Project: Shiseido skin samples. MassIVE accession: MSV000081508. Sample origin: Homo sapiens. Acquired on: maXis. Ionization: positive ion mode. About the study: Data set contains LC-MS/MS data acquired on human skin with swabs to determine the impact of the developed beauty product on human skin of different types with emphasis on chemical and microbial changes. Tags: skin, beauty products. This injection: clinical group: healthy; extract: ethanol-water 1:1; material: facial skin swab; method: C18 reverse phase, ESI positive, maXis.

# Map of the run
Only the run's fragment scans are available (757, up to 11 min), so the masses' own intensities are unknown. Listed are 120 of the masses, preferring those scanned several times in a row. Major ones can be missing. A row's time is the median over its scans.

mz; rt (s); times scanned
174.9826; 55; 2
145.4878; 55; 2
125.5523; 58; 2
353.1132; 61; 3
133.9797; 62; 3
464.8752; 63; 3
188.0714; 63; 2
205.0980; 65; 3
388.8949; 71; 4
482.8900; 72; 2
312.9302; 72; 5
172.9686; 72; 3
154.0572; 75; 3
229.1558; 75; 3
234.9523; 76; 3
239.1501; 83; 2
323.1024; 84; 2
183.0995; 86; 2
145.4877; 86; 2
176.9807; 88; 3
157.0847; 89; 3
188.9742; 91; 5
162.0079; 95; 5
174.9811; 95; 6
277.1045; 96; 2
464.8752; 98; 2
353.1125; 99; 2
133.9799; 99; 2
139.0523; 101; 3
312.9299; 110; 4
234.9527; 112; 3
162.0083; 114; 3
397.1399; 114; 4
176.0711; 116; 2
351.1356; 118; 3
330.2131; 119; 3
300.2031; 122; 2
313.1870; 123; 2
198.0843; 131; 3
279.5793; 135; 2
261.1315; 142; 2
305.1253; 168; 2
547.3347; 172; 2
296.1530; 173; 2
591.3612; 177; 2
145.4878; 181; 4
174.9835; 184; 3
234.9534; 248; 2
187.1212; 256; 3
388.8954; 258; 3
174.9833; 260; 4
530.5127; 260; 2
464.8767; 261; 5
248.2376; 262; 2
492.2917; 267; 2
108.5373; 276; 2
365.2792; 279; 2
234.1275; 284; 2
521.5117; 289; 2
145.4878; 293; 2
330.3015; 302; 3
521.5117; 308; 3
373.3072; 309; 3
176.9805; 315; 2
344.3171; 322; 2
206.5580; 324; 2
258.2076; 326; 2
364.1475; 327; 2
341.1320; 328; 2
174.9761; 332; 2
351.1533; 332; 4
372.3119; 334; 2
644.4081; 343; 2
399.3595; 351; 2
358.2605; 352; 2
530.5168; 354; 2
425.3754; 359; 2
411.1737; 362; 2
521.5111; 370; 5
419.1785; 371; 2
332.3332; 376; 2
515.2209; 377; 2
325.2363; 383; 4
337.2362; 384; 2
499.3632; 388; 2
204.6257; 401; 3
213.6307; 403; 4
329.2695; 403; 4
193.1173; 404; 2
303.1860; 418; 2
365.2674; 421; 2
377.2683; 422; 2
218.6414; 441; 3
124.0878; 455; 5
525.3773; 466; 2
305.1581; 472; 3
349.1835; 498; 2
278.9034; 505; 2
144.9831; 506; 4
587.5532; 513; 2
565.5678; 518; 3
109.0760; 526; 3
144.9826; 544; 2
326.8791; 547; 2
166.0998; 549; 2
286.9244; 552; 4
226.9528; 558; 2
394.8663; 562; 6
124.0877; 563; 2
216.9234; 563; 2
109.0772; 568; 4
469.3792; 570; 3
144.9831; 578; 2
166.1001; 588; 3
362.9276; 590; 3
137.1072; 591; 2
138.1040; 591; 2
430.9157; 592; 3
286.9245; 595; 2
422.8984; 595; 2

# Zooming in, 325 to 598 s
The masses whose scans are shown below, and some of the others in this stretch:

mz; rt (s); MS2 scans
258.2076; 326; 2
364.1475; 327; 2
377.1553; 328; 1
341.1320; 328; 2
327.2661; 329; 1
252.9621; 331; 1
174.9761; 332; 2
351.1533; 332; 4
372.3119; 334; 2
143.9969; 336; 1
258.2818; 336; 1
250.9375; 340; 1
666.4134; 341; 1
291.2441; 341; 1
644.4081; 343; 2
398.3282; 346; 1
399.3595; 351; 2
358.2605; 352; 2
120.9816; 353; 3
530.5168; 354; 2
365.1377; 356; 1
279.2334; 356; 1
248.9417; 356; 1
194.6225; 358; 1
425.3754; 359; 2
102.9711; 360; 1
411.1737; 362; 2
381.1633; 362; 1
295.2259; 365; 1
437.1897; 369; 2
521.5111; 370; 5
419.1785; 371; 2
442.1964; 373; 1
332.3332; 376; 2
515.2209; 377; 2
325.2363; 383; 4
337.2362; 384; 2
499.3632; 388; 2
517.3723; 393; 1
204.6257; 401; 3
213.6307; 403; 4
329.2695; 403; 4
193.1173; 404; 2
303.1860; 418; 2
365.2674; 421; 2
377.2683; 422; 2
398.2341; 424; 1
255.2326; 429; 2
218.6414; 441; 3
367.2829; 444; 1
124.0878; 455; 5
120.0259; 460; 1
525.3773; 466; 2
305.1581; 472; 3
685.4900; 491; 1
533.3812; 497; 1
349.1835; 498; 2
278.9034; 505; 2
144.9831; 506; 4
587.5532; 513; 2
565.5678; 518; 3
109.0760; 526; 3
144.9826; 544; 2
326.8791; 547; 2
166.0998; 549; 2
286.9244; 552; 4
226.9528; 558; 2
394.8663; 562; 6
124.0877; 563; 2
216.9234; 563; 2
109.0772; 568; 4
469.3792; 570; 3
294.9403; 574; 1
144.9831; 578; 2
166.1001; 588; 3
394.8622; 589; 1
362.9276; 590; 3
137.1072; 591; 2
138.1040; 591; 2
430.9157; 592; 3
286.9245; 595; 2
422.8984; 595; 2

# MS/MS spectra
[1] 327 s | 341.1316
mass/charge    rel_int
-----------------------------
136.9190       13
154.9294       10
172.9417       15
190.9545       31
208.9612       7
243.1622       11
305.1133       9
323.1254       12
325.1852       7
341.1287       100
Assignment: Precursor loses 2 H2O to 305.1133. Formula: undetermined. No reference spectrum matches.

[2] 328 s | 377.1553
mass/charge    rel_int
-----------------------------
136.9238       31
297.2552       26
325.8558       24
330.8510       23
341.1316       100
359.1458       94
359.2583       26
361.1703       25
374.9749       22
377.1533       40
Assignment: Precursor loses H2O to 359.1458, 2 H2O to 341.1316. Formula: undetermined. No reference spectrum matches.

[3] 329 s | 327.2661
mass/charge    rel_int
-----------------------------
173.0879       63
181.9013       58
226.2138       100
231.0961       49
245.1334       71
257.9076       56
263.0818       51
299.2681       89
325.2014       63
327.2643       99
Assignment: Tentative composition C18H35N2O3+. This scan alone may not settle the call. Much of the strong signal is not assigned to this ion.

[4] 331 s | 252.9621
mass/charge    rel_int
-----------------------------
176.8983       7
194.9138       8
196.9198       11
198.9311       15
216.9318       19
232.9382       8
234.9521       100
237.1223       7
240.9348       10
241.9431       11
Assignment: Likely inorganic or metal-containing ion. This scan alone may not settle the call.

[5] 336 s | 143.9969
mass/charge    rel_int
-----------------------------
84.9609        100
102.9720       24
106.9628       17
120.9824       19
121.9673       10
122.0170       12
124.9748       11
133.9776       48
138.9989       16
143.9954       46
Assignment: Likely inorganic or metal-containing ion.

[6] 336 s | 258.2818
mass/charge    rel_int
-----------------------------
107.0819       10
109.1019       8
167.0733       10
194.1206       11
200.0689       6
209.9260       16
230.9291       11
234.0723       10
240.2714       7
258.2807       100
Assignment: Tentative composition C16H36NO+. This scan alone may not settle the call.

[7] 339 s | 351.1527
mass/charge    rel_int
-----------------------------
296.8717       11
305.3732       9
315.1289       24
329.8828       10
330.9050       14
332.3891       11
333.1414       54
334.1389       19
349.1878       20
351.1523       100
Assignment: Precursor loses H2O to 333.1414, 2 H2O to 315.1289. Formula: undetermined. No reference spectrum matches.

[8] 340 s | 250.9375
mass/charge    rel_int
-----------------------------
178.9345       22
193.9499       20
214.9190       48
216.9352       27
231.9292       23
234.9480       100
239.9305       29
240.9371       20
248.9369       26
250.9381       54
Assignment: Formula: undetermined. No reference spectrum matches.

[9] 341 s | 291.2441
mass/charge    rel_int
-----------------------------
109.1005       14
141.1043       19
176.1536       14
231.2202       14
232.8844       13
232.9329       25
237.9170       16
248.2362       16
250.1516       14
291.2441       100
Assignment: Precursor loses HNCO to 248.2362. Formula: undetermined. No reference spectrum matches.

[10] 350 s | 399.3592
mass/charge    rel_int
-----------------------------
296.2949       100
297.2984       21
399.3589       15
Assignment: Likely pendecamaine, CCCCCCCCCCCCCCCC(=O)NCCC[N+](C)(C)CC(=O)[O-] or a close isomer (C23H46N2O3, [M+H]+).
Fragment ions: m/z 296.2949 C19H38NO+ | m/z 399.3589 C23H47N2O3+ precursor

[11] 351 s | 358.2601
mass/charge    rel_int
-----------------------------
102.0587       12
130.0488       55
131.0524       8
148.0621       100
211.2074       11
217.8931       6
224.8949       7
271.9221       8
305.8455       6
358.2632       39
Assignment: Tentatively 2-(tetradecanoylamino)pentanedioic acid, CCCCCCCCCCCCCC(=O)NC(CCC(=O)O)C(=O)O or a related isomer (C19H35NO5, [M+H]+).
Chance of each structure for C19H35NO5 [M+H]+: 2-(tetradecanoylamino)pentanedioic acid, CCCCCCCCCCCCCC(=O)NC(CCC(=O)O)C(=O)O, p=45% | something else, p=55%
Fragment ions: m/z 130.0488 C5H8NO3+ | m/z 148.0621 C5H10NO4+ | m/z 211.2074 C14H27O+ | m/z 358.2632 C19H36NO5+ precursor

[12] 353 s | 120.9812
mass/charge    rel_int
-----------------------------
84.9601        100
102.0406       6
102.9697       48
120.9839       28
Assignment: Probably not a sample metabolite as such: calcium adduct ion, CaCH5O4+. This scan alone may not settle the call.

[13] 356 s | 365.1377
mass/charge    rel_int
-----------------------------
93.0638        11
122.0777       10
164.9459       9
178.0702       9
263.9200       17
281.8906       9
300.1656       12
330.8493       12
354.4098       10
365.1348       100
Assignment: Composition C20H22NaO5+; not identified further. Another ion of the same compound would help confirm this.

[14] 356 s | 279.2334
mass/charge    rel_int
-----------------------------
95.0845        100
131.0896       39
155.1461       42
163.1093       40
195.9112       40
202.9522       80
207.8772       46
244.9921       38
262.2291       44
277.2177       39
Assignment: Formula: undetermined. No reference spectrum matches.

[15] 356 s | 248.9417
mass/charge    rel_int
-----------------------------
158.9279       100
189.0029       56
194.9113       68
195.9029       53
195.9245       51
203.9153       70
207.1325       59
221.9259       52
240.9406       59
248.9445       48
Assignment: Precursor loses 3 H2O to 194.9113. Formula: undetermined. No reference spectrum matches.

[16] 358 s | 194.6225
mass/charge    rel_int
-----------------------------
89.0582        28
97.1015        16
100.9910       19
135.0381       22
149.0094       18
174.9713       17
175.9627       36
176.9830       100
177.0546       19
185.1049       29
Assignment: Formula: undetermined. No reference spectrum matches.

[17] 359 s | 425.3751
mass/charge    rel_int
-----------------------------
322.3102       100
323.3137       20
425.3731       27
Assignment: Tentatively CCCCCCCCC=CCCCCCCCC(=O)NCCC[N+](C)(C)CC(=O)[O-] or a related isomer (C25H48N2O3, [M+H]+).
Fragment ions: m/z 322.3102 C21H40NO+ | m/z 425.3731 C25H49N2O3+ precursor

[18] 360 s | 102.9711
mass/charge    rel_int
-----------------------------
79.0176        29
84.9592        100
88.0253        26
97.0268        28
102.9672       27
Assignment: Likely inorganic or metal-containing ion. This scan alone may not settle the call.

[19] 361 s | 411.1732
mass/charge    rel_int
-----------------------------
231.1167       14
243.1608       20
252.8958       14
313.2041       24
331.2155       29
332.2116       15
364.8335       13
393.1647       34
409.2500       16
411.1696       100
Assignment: Precursor loses H2O to 393.1647, SO3 to 331.2155. Formula: undetermined. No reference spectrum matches.

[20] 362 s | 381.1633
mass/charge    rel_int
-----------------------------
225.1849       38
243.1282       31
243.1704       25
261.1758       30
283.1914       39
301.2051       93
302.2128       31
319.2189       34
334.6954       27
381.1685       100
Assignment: Precursor loses SO3 to 301.2051. Formula: undetermined. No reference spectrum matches.

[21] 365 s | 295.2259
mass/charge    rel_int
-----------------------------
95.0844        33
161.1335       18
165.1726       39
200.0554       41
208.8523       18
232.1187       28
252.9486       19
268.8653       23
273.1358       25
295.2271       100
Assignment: Composition C18H31O3+; not identified further. This scan alone may not settle the call.

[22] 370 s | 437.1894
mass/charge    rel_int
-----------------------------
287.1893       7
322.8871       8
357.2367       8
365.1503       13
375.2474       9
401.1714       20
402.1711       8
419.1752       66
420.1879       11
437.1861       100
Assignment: Precursor loses 2 H2O to 401.1714. Ranked ion formulas (unconfirmed): C19H30N2NaO8+ 0.57. Top candidate: [M+Na]+ of C19H30N2O8. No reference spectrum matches.

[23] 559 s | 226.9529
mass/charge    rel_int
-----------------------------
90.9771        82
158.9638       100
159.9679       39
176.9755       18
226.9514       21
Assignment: Likely salt cluster ion. This scan alone may not settle the call.

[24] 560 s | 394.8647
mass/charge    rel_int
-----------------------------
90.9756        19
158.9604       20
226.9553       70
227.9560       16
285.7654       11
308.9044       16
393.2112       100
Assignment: Likely inorganic or metal-containing ion.

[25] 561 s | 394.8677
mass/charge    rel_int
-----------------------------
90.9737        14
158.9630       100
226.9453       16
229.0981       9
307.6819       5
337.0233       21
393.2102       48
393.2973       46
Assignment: Probably not a sample metabolite as such: salt cluster ion, C3H7O8Cl2Na5K+. This scan alone may not settle the call.

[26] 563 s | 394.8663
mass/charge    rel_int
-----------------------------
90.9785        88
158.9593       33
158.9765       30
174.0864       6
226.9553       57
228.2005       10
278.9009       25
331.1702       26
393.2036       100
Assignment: Likely inorganic or metal-containing ion.

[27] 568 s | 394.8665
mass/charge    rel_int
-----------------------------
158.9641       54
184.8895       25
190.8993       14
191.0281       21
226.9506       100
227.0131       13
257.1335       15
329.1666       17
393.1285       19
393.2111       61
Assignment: Likely inorganic or metal-containing ion.

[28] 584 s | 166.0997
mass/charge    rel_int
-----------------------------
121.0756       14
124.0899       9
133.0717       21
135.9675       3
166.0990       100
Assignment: Tentative composition C8H12N3O+. This scan alone may not settle the call.

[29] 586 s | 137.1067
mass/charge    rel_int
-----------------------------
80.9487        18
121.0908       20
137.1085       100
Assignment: Tentative composition C8H13N2+.

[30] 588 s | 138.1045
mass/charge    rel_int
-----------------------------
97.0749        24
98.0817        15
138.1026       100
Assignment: Tentative composition C7H12N3+. This scan alone may not settle the call.
Fragment ions: m/z 97.0749 C5H9N2+ (loss of C2H3N) | m/z 138.1026 C7H12N3+ precursor

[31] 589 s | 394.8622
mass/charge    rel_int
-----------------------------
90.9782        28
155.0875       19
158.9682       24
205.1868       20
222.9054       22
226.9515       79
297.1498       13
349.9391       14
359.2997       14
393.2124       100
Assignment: Probably not a sample metabolite as such: salt cluster ion, C3H7O8Cl2Na5K+. This scan alone may not settle the call.

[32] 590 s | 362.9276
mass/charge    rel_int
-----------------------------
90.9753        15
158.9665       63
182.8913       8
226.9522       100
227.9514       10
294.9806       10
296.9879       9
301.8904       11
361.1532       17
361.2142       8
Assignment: Likely salt cluster ion.

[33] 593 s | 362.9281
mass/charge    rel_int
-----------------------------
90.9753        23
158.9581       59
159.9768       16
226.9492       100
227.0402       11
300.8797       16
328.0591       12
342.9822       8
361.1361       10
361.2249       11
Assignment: Likely salt cluster ion. This scan alone may not settle the call.

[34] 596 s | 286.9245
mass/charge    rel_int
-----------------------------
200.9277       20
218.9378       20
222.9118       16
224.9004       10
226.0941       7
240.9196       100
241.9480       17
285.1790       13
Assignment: Likely inorganic or metal-containing ion.

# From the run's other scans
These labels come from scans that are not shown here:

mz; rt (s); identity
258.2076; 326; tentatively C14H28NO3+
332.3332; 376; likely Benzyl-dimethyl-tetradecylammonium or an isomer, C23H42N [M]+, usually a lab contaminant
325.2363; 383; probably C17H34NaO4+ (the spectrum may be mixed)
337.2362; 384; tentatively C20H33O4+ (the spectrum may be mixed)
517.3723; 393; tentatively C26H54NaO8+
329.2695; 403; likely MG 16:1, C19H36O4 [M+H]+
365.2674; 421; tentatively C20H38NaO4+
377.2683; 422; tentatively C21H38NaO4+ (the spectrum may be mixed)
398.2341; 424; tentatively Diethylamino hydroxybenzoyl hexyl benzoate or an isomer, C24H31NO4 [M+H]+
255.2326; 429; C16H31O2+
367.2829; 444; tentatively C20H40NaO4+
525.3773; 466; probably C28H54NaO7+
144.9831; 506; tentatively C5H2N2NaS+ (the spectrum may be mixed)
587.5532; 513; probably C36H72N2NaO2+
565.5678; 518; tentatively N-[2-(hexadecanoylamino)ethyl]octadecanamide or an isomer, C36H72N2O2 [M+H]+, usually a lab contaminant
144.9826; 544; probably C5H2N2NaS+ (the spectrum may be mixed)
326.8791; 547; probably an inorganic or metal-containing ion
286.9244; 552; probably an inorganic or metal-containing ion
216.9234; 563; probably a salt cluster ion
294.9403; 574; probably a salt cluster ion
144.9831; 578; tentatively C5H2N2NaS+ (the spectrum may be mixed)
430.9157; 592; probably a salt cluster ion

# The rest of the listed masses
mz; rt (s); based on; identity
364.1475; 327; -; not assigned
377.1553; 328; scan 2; not assigned
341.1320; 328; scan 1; not assigned
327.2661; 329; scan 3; tentatively C18H35N2O3+ (the spectrum may be mixed)
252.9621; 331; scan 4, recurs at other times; probably an inorganic or metal-containing ion (perhaps background, or a peak's tail)
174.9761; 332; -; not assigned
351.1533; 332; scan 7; not assigned
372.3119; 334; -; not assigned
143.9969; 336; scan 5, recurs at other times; probably an inorganic or metal-containing ion (perhaps background, or a peak's tail)
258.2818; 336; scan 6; tentatively C16H36NO+
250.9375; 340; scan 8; not assigned
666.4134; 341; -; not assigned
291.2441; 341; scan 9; not assigned
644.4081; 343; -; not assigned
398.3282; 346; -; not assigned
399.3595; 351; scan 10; likely pendecamaine or an isomer, C23H46N2O3 [M+H]+, usually a lab contaminant
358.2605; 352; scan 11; tentatively 2-(tetradecanoylamino)pentanedioic acid or an isomer, C19H35NO5 [M+H]+
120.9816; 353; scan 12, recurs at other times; probably a calcium adduct ion (perhaps background, or a peak's tail)
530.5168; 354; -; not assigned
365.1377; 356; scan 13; probably C20H22NaO5+
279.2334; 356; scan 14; not assigned
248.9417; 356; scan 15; not assigned
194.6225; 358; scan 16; not assigned
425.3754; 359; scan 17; tentatively CCCCCCCCC=CCCCCCCCC(=O)NCCC[N+](C)(C)CC(=O)[O-] or an isomer, C25H48N2O3 [M+H]+, usually a lab contaminant
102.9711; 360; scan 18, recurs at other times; probably an inorganic or metal-containing ion (perhaps background, or a peak's tail)
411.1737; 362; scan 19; not assigned
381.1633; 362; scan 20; not assigned
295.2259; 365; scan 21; probably C18H31O3+
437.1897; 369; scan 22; not assigned
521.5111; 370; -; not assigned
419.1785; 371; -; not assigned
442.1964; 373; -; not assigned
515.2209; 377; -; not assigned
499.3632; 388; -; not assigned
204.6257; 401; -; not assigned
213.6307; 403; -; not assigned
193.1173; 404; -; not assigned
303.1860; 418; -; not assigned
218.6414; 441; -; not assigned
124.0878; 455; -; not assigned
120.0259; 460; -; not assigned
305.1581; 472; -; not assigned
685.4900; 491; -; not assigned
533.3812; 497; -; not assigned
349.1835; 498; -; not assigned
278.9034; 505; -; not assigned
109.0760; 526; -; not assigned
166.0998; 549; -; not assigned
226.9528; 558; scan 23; probably a salt cluster ion
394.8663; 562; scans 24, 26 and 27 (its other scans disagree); probably an inorganic or metal-containing ion
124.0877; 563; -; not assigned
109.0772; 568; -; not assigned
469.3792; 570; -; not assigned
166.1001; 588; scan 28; tentatively C8H12N3O+
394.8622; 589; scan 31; probably a salt cluster ion
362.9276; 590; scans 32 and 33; probably a salt cluster ion
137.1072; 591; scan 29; tentatively C8H13N2+
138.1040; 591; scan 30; tentatively C7H12N3+
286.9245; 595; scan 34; probably an inorganic or metal-containing ion
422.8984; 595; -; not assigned